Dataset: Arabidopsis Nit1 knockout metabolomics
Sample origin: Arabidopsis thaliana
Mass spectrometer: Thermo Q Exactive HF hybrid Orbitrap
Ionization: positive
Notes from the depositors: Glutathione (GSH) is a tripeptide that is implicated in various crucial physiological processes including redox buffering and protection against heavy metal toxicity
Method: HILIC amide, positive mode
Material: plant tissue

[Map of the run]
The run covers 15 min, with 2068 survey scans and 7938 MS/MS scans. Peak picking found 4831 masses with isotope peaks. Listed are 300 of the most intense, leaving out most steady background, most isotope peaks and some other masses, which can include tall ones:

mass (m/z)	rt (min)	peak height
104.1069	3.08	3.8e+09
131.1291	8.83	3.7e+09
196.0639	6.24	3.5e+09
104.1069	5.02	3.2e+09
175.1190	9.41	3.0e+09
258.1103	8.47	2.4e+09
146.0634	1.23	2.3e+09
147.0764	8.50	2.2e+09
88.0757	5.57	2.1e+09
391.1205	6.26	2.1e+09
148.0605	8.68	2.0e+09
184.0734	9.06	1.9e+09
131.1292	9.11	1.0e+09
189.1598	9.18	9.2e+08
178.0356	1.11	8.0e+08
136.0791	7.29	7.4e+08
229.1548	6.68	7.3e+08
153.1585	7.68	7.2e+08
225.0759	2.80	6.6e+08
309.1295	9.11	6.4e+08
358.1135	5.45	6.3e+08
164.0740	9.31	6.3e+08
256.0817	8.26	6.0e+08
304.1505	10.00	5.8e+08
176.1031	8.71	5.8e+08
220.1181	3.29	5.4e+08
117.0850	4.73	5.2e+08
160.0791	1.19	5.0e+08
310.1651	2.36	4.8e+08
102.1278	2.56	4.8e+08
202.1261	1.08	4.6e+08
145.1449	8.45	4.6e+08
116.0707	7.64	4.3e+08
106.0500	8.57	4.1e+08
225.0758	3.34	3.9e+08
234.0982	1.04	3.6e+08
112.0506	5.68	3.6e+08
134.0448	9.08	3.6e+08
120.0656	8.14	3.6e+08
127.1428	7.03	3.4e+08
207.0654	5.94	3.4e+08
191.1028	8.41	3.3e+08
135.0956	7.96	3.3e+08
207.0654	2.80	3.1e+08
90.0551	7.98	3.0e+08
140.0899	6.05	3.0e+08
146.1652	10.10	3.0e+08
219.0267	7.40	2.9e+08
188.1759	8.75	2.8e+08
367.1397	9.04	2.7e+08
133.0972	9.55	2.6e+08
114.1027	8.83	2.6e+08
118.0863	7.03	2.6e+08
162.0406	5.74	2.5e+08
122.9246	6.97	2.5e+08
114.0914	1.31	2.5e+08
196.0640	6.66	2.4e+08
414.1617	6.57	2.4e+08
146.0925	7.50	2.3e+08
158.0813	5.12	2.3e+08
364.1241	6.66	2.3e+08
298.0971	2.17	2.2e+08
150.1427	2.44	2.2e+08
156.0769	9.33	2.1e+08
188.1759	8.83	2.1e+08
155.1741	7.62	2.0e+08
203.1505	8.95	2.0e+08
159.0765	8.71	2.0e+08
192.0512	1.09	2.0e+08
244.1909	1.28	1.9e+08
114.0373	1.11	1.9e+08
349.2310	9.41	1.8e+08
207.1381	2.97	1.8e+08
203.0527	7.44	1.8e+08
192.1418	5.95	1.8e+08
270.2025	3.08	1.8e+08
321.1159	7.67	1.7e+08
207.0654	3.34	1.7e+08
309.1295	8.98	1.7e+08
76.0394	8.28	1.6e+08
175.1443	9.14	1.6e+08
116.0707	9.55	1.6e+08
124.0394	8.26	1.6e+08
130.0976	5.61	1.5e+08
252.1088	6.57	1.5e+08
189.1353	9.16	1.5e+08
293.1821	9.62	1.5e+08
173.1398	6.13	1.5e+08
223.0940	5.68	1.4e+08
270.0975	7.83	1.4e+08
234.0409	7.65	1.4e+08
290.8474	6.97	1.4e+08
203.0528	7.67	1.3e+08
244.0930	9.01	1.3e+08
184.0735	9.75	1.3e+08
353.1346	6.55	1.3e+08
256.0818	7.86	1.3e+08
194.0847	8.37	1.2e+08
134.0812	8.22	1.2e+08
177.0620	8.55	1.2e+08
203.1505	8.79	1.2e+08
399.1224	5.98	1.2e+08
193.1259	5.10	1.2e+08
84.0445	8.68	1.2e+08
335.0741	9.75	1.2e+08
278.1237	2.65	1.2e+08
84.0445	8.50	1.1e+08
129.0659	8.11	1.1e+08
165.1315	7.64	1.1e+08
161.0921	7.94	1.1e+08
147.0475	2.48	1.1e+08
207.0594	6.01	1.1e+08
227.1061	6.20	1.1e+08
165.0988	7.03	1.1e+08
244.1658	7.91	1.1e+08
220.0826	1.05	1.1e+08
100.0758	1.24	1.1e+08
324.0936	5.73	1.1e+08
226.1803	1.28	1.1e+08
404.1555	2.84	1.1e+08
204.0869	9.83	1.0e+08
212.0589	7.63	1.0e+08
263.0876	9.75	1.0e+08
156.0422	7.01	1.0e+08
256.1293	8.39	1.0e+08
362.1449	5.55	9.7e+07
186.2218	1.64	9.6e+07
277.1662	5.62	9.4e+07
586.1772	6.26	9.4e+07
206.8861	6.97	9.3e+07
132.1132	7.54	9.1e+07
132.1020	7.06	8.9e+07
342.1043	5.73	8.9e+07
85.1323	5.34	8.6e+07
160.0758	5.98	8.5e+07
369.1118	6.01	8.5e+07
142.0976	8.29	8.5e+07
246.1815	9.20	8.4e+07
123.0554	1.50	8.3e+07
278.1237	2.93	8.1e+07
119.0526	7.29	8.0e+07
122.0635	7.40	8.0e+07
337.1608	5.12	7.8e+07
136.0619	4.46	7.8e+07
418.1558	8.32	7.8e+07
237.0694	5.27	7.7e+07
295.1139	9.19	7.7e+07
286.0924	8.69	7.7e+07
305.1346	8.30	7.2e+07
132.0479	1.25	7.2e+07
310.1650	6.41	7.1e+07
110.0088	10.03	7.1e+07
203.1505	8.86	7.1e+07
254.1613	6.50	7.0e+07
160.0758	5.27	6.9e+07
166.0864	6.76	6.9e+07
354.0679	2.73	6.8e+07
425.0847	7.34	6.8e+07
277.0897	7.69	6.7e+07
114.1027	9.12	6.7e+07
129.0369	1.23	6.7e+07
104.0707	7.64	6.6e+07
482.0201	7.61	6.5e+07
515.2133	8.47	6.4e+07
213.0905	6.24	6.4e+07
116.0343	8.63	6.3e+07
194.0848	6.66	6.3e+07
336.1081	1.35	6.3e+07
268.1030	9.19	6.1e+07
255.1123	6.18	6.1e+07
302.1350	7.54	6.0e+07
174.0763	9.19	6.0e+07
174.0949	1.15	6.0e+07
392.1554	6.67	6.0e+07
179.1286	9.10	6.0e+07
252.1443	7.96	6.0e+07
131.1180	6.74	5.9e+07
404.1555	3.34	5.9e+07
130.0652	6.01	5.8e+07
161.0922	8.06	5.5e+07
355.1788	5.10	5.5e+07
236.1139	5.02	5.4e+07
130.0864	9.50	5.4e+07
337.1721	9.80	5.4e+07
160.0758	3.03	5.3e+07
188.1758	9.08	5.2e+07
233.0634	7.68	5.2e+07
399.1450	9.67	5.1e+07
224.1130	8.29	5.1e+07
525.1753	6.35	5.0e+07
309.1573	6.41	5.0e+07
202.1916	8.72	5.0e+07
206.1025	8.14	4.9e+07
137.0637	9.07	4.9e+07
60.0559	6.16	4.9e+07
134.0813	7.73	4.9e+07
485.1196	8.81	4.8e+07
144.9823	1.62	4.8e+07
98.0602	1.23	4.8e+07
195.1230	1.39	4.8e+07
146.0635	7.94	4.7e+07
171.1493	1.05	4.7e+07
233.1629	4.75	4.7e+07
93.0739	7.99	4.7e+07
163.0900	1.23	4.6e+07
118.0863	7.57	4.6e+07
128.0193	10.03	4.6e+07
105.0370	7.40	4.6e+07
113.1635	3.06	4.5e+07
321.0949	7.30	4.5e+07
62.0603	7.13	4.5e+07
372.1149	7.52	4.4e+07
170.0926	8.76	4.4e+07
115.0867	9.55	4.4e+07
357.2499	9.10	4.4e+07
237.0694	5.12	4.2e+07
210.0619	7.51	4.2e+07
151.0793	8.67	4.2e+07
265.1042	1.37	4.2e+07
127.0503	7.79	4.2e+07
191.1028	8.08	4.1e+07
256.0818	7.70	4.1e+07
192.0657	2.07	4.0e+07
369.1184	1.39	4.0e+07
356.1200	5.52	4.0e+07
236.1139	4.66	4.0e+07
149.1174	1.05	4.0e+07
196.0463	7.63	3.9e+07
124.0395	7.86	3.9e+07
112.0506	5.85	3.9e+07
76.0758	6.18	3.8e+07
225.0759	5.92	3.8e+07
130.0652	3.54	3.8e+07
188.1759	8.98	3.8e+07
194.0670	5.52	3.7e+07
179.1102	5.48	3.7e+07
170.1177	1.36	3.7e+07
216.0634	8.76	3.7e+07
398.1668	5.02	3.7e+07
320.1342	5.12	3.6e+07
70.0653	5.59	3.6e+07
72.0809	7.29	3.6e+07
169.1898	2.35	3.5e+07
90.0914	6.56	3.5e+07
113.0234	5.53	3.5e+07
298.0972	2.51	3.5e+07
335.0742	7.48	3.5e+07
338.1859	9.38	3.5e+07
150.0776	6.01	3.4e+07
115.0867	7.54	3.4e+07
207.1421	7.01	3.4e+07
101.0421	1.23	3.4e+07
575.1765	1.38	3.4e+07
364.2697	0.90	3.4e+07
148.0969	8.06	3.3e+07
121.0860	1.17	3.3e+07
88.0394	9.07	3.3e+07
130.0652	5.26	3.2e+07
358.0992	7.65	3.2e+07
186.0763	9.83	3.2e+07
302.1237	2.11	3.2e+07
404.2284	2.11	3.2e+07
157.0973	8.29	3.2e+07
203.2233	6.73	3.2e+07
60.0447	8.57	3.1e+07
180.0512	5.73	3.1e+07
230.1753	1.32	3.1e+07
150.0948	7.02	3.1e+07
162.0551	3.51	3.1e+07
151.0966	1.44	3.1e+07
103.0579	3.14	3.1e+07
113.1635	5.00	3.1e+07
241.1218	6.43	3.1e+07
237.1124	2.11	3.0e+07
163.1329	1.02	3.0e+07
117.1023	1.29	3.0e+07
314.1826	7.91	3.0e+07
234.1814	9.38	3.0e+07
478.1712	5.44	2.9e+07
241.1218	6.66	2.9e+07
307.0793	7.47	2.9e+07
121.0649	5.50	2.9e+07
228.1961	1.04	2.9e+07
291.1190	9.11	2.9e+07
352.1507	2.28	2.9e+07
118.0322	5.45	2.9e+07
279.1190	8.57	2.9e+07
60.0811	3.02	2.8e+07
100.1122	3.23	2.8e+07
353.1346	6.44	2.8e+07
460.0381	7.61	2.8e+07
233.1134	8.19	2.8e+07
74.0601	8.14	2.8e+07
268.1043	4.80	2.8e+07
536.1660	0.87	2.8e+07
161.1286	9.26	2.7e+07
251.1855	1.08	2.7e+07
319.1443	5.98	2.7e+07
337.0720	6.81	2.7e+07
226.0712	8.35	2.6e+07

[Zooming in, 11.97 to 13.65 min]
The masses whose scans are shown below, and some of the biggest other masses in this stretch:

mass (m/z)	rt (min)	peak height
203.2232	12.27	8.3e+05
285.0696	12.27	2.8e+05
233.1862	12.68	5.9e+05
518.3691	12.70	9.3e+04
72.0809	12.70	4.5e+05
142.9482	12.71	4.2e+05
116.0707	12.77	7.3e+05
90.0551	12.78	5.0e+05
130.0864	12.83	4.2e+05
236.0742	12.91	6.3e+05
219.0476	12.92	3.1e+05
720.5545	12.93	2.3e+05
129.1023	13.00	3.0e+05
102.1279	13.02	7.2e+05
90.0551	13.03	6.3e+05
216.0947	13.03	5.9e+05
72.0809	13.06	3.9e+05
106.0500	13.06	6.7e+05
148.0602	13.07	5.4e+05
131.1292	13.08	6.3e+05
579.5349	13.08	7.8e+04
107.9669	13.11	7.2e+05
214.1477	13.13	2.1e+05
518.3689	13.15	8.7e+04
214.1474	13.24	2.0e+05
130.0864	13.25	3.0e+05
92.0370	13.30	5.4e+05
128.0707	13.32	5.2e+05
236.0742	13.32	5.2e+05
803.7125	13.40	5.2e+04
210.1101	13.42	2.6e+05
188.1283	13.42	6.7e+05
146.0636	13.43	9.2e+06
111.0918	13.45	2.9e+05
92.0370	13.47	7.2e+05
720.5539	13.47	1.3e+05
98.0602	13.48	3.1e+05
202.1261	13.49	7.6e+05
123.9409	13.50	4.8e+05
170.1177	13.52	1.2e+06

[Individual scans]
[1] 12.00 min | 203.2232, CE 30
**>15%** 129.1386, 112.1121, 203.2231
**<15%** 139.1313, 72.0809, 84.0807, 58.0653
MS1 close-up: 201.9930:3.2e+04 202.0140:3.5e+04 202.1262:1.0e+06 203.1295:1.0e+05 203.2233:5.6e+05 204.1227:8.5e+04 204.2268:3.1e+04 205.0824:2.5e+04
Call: [M+H]+ of Spermine (C10H26N4); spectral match. NCCCNCCCCNCCCN.
Peaks:
  m/z 203.2231 precursor
  m/z 129.1386 C7H17N2+ from *CCCCNCCCN
  m/z 84.0807 C5H10N+
  m/z 72.0809 C4H10N+
  m/z 58.0653 C3H8N+

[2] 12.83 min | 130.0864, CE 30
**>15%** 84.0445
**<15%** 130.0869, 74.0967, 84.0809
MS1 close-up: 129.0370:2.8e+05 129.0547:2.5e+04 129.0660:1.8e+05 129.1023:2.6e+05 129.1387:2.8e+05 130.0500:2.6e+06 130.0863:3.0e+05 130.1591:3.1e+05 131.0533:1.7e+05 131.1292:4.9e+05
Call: [M+H]+ of C6H11NO2; best candidate, uncertain: Pipecolic acid, O=C(O)C1CCCCN1. (p = 0.65) Class: Carboxylic acids and derivatives. The spectrum may be mixed.
Peaks:
  m/z 130.0869 precursor
  m/z 84.0445 C4H6NO+ loss of C2H6O
Possible structures for C6H11NO2 [M+H]+ (probability):
  Pipecolic acid, O=C(O)C1CCCCN1 (0.65)
  something else (0.35)

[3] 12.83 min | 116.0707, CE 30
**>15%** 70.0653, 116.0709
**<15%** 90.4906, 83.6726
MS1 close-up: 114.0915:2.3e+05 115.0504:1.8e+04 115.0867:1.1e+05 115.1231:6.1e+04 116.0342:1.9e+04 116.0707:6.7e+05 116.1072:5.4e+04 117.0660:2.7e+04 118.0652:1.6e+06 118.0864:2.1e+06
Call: Ion formula C5H10NO2+; adduct and structure open. This scan alone may not settle the call. (p = 0.98).
Peaks:
  m/z 116.0709 precursor
  m/z 70.0653 C4H8N+ loss of CH2O2
Possible structures for C5H9NO2 [M+H]+ (probability):
  Proline, O=C(O)C1CCCN1 (0.32)
  something else (0.68)

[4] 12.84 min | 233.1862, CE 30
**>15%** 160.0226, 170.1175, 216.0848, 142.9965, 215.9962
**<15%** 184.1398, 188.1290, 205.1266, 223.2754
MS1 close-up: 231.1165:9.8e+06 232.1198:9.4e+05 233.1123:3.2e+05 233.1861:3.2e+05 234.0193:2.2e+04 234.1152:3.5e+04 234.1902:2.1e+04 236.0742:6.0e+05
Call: Tentative composition C11H25N2O3+. Some main peaks are unassigned, so the spectrum may be mixed. The spectrum may be mixed.

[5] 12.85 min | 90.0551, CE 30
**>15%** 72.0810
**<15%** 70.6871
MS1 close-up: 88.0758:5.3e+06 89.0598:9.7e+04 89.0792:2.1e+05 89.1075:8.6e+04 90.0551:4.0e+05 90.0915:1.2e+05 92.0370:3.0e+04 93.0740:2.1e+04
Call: Ion formula C3H8NO2+; adduct and structure open. This scan alone may not settle the call. Some main peaks are unassigned, so the spectrum may be mixed.

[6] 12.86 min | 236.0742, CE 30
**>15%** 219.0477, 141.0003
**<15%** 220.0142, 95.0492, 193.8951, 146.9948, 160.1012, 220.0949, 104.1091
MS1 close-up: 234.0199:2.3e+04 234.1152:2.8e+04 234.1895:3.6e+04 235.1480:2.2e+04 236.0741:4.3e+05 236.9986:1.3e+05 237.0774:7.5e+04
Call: Best structure, with high confidence: Diphenylsulfone, O=S(=O)(c1ccccc1)c1ccccc1 (C12H10O2S, [M+NH4]+). (p = 0.94).
Peaks:
  m/z 219.0477 C12H11O2S+ loss of NH3
  m/z 141.0003 C6H5O2S+ from *S(=O)(=O)c1ccccc1
  m/z 95.0492 C6H7O+
Possible structures for C12H10O2S [M+NH4]+ (probability):
  Diphenylsulfone, O=S(=O)(c1ccccc1)c1ccccc1 (0.94)
  something else (0.06)

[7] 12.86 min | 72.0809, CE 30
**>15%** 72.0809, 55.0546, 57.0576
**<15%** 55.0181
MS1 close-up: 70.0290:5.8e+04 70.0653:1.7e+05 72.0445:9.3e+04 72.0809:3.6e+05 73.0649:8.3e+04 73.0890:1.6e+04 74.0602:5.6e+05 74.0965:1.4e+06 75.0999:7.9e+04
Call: Ion formula C4H10N+; adduct and structure open. May be an in-source fragment. (p = 1.00).
Peaks:
  m/z 72.0809 precursor
  m/z 55.0546 C4H7+ loss of NH3

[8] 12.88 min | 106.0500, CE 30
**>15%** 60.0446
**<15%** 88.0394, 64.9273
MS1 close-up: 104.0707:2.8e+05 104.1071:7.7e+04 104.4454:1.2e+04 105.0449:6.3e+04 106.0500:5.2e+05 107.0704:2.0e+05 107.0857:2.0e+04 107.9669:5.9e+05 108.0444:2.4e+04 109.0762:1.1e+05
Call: [M+H]+ of C3H7NO3; best candidate, uncertain: SERINE, NC(CO)C(=O)O. (p = 0.62).
Peaks:
  m/z 88.0394 C3H6NO2+ loss of H2O
  m/z 60.0446 C2H6NO+ loss of CH2O2
Possible structures for C3H7NO3 [M+H]+ (probability):
  SERINE, NC(CO)C(=O)O (0.62)
  something else (0.38)

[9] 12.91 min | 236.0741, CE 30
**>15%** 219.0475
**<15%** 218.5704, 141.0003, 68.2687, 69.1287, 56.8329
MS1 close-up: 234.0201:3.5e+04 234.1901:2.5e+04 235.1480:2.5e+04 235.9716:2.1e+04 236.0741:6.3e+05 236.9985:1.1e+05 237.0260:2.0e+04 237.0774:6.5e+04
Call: Best structure, with high confidence: Diphenylsulfone, O=S(=O)(c1ccccc1)c1ccccc1 (C12H10O2S, [M+NH4]+). (p = 0.95).
Peaks:
  m/z 219.0475 C12H11O2S+ loss of NH3
  m/z 141.0003 C6H5O2S+ from *S(=O)(=O)c1ccccc1
Possible structures for C12H10O2S [M+NH4]+ (probability):
  Diphenylsulfone, O=S(=O)(c1ccccc1)c1ccccc1 (0.95)
  something else (0.05)

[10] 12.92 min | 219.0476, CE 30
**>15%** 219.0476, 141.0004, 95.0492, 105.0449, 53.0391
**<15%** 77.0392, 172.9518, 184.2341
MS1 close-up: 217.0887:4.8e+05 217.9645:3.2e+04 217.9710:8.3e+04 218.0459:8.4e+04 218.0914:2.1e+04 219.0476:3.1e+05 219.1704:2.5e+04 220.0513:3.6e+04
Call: Likely Diphenylsulfone, O=S(=O)(c1ccccc1)c1ccccc1 (C12H10O2S, [M+H]+). (p = 0.90).
Peaks:
  m/z 219.0476 precursor
  m/z 141.0004 C6H5O2S+ from *S(=O)(=O)c1ccccc1
  m/z 95.0492 C6H7O+
  m/z 53.0391 C4H5+
Possible structures for C12H10O2S [M+H]+ (probability):
  Diphenylsulfone, O=S(=O)(c1ccccc1)c1ccccc1 (0.90)
  something else (0.10)

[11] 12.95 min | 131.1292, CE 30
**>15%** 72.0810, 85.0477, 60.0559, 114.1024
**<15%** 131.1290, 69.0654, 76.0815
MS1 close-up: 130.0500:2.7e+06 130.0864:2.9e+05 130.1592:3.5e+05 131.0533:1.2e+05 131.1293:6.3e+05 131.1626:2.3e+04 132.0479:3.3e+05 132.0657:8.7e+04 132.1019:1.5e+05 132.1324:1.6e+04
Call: [M+H]+ of C5H14N4; best candidate, uncertain: Agmatine, N=C(N)NCCCCN. (p = 0.69). Class: Organonitrogen compounds.
Peaks:
  m/z 131.1290 precursor
  m/z 114.1024 C5H12N3+ loss of NH3
  m/z 72.0810 C4H10N+ loss of CH5N3
Possible structures for C5H14N4 [M+H]+ (probability):
  Agmatine, N=C(N)NCCCCN (0.69)
  something else (0.31)

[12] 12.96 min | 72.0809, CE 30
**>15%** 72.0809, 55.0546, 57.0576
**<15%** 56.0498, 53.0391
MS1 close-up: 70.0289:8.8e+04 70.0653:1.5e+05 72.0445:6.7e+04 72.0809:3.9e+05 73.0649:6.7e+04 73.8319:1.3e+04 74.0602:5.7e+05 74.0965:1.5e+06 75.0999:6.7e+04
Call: Ion formula C4H10N+; adduct and structure open. May be an in-source fragment. (p = 1.00).
Peaks:
  m/z 72.0809 precursor
  m/z 55.0546 C4H7+ loss of NH3

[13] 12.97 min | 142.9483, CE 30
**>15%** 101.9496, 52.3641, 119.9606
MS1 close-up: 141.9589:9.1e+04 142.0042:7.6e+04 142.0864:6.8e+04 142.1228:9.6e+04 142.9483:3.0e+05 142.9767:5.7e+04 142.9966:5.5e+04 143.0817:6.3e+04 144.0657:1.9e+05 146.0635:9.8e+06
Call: Likely inorganic or metal-containing ion. This scan alone may not settle the call. (p = 0.78)

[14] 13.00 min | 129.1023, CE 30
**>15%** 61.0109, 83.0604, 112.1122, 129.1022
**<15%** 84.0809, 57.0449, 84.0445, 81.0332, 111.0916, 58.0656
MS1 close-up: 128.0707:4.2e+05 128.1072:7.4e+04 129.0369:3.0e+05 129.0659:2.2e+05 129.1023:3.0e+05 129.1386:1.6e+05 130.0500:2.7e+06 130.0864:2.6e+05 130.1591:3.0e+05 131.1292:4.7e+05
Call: Ion C6H13N2O+, likely [M+H]+ of C6H12N2O; structure open. The spectrum may be mixed.

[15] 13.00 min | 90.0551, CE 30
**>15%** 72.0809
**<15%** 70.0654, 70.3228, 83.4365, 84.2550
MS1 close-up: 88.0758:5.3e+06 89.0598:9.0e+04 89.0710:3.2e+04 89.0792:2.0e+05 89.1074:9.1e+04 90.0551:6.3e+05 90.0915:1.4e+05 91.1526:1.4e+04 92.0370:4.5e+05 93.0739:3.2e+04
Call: Ion formula C3H8NO2+; adduct and structure open. Some main peaks are unassigned, so the spectrum may be mixed.

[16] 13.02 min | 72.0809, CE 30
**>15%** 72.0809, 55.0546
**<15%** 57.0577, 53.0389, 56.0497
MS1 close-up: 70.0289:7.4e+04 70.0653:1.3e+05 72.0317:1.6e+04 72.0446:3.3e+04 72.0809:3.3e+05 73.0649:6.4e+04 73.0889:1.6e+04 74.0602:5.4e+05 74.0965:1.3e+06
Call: Ion formula C4H10N+; adduct and structure open. May be an in-source fragment. (p = 1.00).
Peaks:
  m/z 72.0809 precursor
  m/z 55.0546 C4H7+ loss of NH3

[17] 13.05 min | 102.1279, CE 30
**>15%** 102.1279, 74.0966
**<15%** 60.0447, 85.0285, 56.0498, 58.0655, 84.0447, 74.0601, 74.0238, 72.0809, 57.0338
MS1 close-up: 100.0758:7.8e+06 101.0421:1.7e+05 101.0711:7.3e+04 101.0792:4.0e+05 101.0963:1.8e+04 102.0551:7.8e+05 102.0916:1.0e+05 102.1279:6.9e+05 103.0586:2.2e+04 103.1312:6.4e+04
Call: [M+H]+ of C6H15N; best candidate, uncertain: Triethylamine, CCN(CC)CC. The spectrum may be mixed.

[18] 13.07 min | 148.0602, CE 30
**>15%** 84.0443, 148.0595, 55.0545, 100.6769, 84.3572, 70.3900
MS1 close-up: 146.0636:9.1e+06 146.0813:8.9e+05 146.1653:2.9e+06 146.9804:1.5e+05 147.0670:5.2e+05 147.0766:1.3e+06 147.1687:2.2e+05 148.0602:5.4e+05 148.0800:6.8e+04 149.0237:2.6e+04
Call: Ion C5H10NO4+, likely [M+H]+ of C5H9NO4; structure open. This scan alone may not settle the call. (p = 0.81).
Peaks:
  m/z 148.0595 precursor
  m/z 84.0443 C4H6NO+ loss of CH2O2 + H2O
  m/z 55.0545 C4H7+ loss of CH3NO4
Possible structures for C5H9NO4 [M+H]+ (probability):
  glutamic acid, NC(CCC(=O)O)C(=O)O (0.43)
  4-Hydroxyglutamate semialdehyde, NC(CC(O)C=O)C(=O)O (0.05)
  something else (0.52)

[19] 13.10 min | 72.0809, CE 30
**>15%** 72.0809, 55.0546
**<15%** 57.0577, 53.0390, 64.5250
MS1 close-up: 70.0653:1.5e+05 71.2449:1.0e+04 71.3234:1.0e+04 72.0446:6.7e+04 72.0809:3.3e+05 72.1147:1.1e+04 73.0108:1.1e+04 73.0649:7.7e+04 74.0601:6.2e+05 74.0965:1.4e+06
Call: Ion formula C4H10N+; adduct and structure open. May be an in-source fragment. (p = 1.00).
Peaks:
  m/z 72.0809 precursor
  m/z 55.0546 C4H7+ loss of NH3

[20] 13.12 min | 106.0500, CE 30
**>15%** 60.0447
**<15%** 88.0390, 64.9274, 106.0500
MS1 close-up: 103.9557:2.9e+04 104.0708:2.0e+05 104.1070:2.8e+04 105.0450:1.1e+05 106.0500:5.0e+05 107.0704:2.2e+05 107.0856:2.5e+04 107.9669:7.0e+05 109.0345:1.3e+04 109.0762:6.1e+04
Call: [M+H]+ of C3H7NO3; best candidate, uncertain: SERINE, NC(CO)C(=O)O. (p = 0.62). Class: Carboxylic acids and derivatives.
Peaks:
  m/z 106.0500 precursor
  m/z 88.0390 C3H6NO2+ loss of H2O
  m/z 60.0447 C2H6NO+ loss of CH2O2
Possible structures for C3H7NO3 [M+H]+ (probability):
  SERINE, NC(CO)C(=O)O (0.62)
  something else (0.38)

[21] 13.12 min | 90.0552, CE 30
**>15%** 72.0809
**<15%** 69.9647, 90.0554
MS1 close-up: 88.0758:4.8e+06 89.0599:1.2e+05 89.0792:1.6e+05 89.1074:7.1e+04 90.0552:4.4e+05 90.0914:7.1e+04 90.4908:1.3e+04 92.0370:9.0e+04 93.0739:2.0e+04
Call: Ion formula C3H8NO2+; adduct and structure open. This scan alone may not settle the call. Some main peaks are unassigned, so the spectrum may be mixed.

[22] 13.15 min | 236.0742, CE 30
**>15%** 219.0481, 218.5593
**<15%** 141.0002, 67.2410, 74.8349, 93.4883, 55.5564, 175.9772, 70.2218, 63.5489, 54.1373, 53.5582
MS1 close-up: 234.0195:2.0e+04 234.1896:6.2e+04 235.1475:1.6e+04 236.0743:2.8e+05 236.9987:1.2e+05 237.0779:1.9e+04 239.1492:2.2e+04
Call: Tentative composition C12H14NO2S+. (p = 0.86).
Peaks:
  m/z 219.0481 C12H11O2S+ loss of NH3
  m/z 141.0002 C6H5O2S+ loss of C6H9N

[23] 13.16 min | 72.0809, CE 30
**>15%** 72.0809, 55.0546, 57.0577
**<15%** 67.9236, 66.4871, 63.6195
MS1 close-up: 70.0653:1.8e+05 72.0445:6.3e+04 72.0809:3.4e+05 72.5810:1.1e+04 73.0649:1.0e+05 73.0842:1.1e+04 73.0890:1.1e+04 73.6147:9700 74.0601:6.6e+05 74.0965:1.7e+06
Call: Ion formula C4H10N+; adduct and structure open. May be an in-source fragment. (p = 1.00).
Peaks:
  m/z 72.0809 precursor
  m/z 55.0546 C4H7+ loss of NH3

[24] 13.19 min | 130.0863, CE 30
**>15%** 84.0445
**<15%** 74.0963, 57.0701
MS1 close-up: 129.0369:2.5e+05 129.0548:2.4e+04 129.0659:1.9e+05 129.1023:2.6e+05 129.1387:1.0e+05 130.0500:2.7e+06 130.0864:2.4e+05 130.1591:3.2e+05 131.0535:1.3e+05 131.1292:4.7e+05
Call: [M+H]+ of C6H11NO2; best candidate, uncertain: Pipecolic acid, O=C(O)C1CCCCN1. (p = 0.64) The spectrum may be mixed.
Peaks:
  m/z 84.0445 C4H6NO+ loss of C2H6O
Possible structures for C6H11NO2 [M+H]+ (probability):
  Pipecolic acid, O=C(O)C1CCCCN1 (0.64)
  something else (0.36)

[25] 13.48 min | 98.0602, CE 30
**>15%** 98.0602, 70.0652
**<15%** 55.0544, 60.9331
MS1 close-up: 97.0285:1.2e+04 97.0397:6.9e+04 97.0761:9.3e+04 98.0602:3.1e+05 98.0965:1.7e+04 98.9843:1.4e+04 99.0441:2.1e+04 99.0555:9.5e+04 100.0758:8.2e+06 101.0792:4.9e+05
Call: Ion formula C5H8NO+; adduct and structure open. May be an in-source fragment. (p = 0.99).
Peaks:
  m/z 98.0602 precursor
  m/z 70.0652 C4H8N+ loss of CO
  m/z 55.0544 C4H7+ loss of HNCO

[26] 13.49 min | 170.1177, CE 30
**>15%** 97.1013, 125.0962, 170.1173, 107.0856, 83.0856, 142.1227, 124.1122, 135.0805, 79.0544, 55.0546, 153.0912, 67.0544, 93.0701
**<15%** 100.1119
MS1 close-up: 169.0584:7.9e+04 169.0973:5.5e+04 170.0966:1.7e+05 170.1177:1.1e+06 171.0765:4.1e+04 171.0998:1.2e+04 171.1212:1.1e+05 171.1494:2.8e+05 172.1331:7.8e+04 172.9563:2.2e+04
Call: Ion formula C9H16NO2+; adduct and structure open. (p = 1.00).
Peaks:
  m/z 170.1173 precursor
  m/z 153.0912 C9H13O2+ loss of NH3
  m/z 142.1227 C8H16NO+ loss of CO
  m/z 135.0805 C9H11O+ loss of H2O + NH3
  m/z 125.0962 C8H13O+ loss of CH3NO
  m/z 124.1122 C8H14N+ loss of CH2O2
  m/z 107.0856 C8H11+ loss of CH5NO2
  m/z 100.1119 C6H14N+ loss of C3H2O2
  m/z 97.1013 C7H13+ loss of C2H3NO2
  m/z 93.0701 C7H9+ loss of C2H7NO2
  m/z 83.0856 C6H11+ loss of C3H5NO2
  m/z 79.0544 C6H7+ loss of C3H9NO2
  m/z 67.0544 C5H7+
  m/z 55.0546 C4H7+

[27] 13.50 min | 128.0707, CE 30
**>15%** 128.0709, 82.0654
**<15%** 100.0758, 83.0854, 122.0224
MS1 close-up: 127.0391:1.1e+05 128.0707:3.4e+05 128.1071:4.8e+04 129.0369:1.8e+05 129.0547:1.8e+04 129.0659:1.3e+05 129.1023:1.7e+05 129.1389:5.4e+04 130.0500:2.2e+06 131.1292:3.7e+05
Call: Ion formula C6H10NO2+; adduct and structure open. (p = 0.98).
Peaks:
  m/z 128.0709 precursor
  m/z 100.0758 C5H10NO+ loss of CO
  m/z 82.0654 C5H8N+ loss of CH2O2

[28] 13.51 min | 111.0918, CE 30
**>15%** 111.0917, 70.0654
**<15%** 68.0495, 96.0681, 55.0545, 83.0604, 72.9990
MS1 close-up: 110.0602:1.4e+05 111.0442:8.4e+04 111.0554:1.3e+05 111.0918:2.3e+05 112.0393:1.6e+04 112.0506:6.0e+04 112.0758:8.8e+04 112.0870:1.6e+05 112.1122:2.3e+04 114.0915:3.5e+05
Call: Ion formula C6H11N2+; adduct and structure open. (p = 1.00).
Peaks:
  m/z 111.0917 precursor
  m/z 83.0604 C4H7N2+ loss of C2H4
  m/z 70.0654 C4H8N+ loss of C2H3N
  m/z 68.0495 C4H6N+ loss of C2H5N
  m/z 55.0545 C4H7+ loss of C2H4N2

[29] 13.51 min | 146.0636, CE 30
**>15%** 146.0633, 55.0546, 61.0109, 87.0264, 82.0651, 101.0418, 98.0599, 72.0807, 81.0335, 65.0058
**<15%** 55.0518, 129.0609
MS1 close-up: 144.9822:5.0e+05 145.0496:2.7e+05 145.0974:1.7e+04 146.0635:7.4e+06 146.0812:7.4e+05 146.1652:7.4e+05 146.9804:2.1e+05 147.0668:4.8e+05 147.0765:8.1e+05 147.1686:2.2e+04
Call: Ion formula C6H12NOS+; adduct and structure open. (p = 1.00).
Peaks:
  m/z 146.0633 precursor
  m/z 101.0418 C5H9S+ loss of CH3NO
  m/z 98.0599 C5H8NO+ loss of CH4S
  m/z 87.0264 C4H7S+ loss of C2H5NO
  m/z 82.0651 C5H8N+ loss of CH4OS
  m/z 81.0335 C5H5O+
  m/z 72.0807 C4H10N+ loss of C2H2OS
  m/z 65.0058 CH5OS+ loss of C5H7N
  m/z 61.0109 C2H5S+ loss of C4H7NO
  m/z 55.0546 C4H7+ loss of C2H5NOS

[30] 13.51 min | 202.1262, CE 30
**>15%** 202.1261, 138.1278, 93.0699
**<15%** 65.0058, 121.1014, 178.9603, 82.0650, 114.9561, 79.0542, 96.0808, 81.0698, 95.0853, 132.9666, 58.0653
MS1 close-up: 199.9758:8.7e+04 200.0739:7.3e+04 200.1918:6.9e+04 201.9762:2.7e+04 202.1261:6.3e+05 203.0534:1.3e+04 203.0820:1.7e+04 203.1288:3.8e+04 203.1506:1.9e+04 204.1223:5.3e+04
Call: [M+H]+ of C10H19NOS. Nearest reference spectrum 9-methanesulfinylnonanenitrile, CS(=O)CCCCCCCCC#N; the fit is partial, so an isomer is as likely.
Peaks:
  m/z 202.1261 precursor
  m/z 138.1278 C9H16N+ loss of CH4OS
  m/z 121.1014 C9H13+
  m/z 96.0808 C6H10N+
  m/z 95.0853 C7H11+
  m/z 93.0699 C7H9+
  m/z 82.0650 C5H8N+
  m/z 81.0698 C6H9+
  m/z 79.0542 C6H7+

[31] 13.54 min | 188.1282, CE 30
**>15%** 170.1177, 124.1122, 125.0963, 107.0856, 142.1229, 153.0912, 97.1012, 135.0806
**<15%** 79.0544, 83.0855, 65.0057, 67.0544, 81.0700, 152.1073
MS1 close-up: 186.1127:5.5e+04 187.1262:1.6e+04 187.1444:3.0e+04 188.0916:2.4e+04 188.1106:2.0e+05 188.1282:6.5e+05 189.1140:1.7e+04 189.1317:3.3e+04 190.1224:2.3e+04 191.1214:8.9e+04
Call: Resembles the [M+H]+ spectrum of Azelaic acid (O=C(O)CCCCCCCC(=O)O, m/z 189.1121); the precursor differs by +HN -O. Formula C9H17NO3, [M+H]+. The formula is firmer than the structure.
Peaks:
  m/z 170.1177 C9H16NO2+ loss of H2O
  m/z 153.0912 C9H13O2+ loss of H2O + NH3
  m/z 152.1073 C9H14NO+ loss of 2 H2O
  m/z 142.1229 C8H16NO+ loss of CH2O2
  m/z 135.0806 C9H11O+ loss of 2 H2O + NH3
  m/z 125.0963 C8H13O+ loss of CH5NO2
  m/z 124.1122 C8H14N+ loss of CH2O2 + H2O
  m/z 107.0856 C8H11+
  m/z 97.1012 C7H13+ loss of C2H5NO3
  m/z 83.0855 C6H11+
  m/z 81.0700 C6H9+
  m/z 79.0544 C6H7+
  m/z 67.0544 C5H7+

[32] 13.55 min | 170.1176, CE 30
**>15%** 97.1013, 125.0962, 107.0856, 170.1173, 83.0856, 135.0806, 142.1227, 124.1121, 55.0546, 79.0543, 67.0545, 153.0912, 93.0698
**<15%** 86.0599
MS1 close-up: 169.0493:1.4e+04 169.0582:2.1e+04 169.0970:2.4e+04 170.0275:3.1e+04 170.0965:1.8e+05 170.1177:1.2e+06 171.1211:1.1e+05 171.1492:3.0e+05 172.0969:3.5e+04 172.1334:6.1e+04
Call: Ion formula C9H16NO2+; adduct and structure open. (p = 1.00).
Peaks:
  m/z 170.1173 precursor
  m/z 153.0912 C9H13O2+ loss of NH3
  m/z 142.1227 C8H16NO+ loss of CO
  m/z 135.0806 C9H11O+ loss of H2O + NH3
  m/z 125.0962 C8H13O+ loss of CH3NO
  m/z 124.1121 C8H14N+ loss of CH2O2
  m/z 107.0856 C8H11+ loss of CH5NO2
  m/z 97.1013 C7H13+ loss of C2H3NO2
  m/z 93.0698 C7H9+ loss of C2H7NO2
  m/z 86.0599 C4H8NO+ loss of C5H8O
  m/z 83.0856 C6H11+ loss of C3H5NO2
  m/z 79.0543 C6H7+ loss of C3H9NO2
  m/z 67.0545 C5H7+
  m/z 55.0546 C4H7+

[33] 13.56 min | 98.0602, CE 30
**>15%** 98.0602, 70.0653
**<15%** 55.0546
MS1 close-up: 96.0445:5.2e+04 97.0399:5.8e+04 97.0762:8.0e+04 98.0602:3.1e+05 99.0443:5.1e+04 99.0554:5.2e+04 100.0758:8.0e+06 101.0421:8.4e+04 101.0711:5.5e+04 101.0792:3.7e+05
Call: Ion formula C5H8NO+; adduct and structure open. May be an in-source fragment. (p = 1.00).
Peaks:
  m/z 98.0602 precursor
  m/z 70.0653 C4H8N+ loss of CO
  m/z 55.0546 C4H7+ loss of HNCO

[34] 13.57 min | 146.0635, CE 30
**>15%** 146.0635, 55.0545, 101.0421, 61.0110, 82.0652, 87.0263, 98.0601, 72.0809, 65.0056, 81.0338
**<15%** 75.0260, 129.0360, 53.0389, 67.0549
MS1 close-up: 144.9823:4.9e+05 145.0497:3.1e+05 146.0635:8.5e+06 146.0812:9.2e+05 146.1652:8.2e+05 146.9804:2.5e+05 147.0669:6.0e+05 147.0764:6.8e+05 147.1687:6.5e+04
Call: Ion formula C6H12NOS+; adduct and structure open. (p = 1.00).
Peaks:
  m/z 146.0635 precursor
  m/z 129.0360 C6H9OS+ loss of NH3
  m/z 101.0421 C5H9S+ loss of CH3NO
  m/z 98.0601 C5H8NO+ loss of CH4S
  m/z 87.0263 C4H7S+ loss of C2H5NO
  m/z 82.0652 C5H8N+ loss of CH4OS
  m/z 81.0338 C5H5O+
  m/z 75.0260 C3H7S+ loss of C3H5NO
  m/z 72.0809 C4H10N+ loss of C2H2OS
  m/z 67.0549 C5H7+ loss of CH5NOS
  m/z 65.0056 CH5OS+ loss of C5H7N
  m/z 61.0110 C2H5S+ loss of C4H7NO
  m/z 55.0545 C4H7+ loss of C2H5NOS
  m/z 53.0389 C4H5+ loss of C2H7NOS

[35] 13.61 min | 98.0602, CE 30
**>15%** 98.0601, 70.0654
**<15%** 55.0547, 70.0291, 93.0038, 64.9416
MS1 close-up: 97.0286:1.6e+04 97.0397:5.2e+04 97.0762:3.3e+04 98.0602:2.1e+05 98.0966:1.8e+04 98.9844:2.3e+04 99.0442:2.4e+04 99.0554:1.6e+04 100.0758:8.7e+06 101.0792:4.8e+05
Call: Ion formula C5H8NO+; adduct and structure open. May be an in-source fragment. (p = 1.00).
Peaks:
  m/z 98.0601 precursor
  m/z 70.0654 C4H8N+ loss of CO
  m/z 70.0291 C3H4NO+ loss of C2H4
  m/z 55.0547 C4H7+ loss of HNCO

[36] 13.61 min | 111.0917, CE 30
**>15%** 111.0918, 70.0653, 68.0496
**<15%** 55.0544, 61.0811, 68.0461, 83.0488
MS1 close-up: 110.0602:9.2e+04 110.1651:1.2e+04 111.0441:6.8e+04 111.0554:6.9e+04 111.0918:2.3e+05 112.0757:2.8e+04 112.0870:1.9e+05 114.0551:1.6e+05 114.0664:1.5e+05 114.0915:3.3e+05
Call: Ion formula C6H11N2+; adduct and structure open. (p = 0.98).
Peaks:
  m/z 111.0918 precursor
  m/z 70.0653 C4H8N+ loss of C2H3N
  m/z 68.0496 C4H6N+ loss of C2H5N
  m/z 55.0544 C4H7+ loss of C2H4N2

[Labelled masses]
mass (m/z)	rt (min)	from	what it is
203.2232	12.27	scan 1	putatively Spermine, C10H26N4 [M+H]+
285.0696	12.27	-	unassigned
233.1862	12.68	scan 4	tentatively C11H25N2O3+ (the spectrum may be mixed)
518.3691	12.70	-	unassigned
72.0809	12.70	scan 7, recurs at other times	C4H10N+ (perhaps background, or a peak's tail)
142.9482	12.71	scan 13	probably an inorganic or metal-containing ion
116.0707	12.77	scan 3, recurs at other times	probably C5H10NO2+ (perhaps background, or a peak's tail)
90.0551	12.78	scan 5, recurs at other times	probably C3H8NO2+ (the spectrum may be mixed) (perhaps background, or a peak's tail)
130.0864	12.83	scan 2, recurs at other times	tentatively Pipecolic acid, C6H11NO2 [M+H]+ (the spectrum may be mixed) (perhaps background, or a peak's tail)
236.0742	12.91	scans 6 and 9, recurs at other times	Diphenylsulfone, C12H10O2S [M+NH4]+, usually a lab contaminant (perhaps background, or a peak's tail)
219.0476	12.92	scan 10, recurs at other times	likely Diphenylsulfone, C12H10O2S [M+H]+, usually a lab contaminant (perhaps background, or a peak's tail)
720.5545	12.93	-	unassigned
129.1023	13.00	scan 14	probably C6H12N2O [M+H]+ (the spectrum may be mixed)
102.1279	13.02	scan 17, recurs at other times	tentatively Triethylamine, C6H15N [M+H]+ (the spectrum may be mixed), usually a lab contaminant (perhaps background, or a peak's tail)
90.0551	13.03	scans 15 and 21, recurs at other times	probably C3H8NO2+ (the spectrum may be mixed) (perhaps background, or a peak's tail)
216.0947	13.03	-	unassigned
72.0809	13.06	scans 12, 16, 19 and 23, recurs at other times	C4H10N+ (perhaps background, or a peak's tail)
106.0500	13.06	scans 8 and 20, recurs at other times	tentatively SERINE, C3H7NO3 [M+H]+ (perhaps background, or a peak's tail)
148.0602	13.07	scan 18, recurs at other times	probably C5H9NO4 [M+H]+ (perhaps background, or a peak's tail)
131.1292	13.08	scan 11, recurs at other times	tentatively Agmatine, C5H14N4 [M+H]+ (perhaps background, or a peak's tail)
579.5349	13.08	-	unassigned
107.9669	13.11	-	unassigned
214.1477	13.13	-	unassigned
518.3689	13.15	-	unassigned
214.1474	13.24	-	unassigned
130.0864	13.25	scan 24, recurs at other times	tentatively Pipecolic acid, C6H11NO2 [M+H]+ (the spectrum may be mixed) (perhaps background, or a peak's tail)
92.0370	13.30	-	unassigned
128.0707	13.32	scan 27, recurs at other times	C6H10NO2+ (perhaps background, or a peak's tail)
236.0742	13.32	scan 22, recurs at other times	tentatively C12H14NO2S+ (perhaps background, or a peak's tail)
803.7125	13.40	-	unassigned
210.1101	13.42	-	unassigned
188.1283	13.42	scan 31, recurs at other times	probably C9H17NO3 [M+H]+ (perhaps background, or a peak's tail)
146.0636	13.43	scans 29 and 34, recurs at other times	C6H12NOS+ (perhaps background, or a peak's tail)
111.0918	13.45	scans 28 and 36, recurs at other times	C6H11N2+ (perhaps background, or a peak's tail)
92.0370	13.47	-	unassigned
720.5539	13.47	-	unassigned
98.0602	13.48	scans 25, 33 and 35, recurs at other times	C5H8NO+ (perhaps background, or a peak's tail)
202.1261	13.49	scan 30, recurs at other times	tentatively 9-methanesulfinylnonanenitrile or an isomer, C10H19NOS [M+H]+ (perhaps background, or a peak's tail)
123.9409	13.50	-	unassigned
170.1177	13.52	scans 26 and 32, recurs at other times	C9H16NO2+ (perhaps background, or a peak's tail)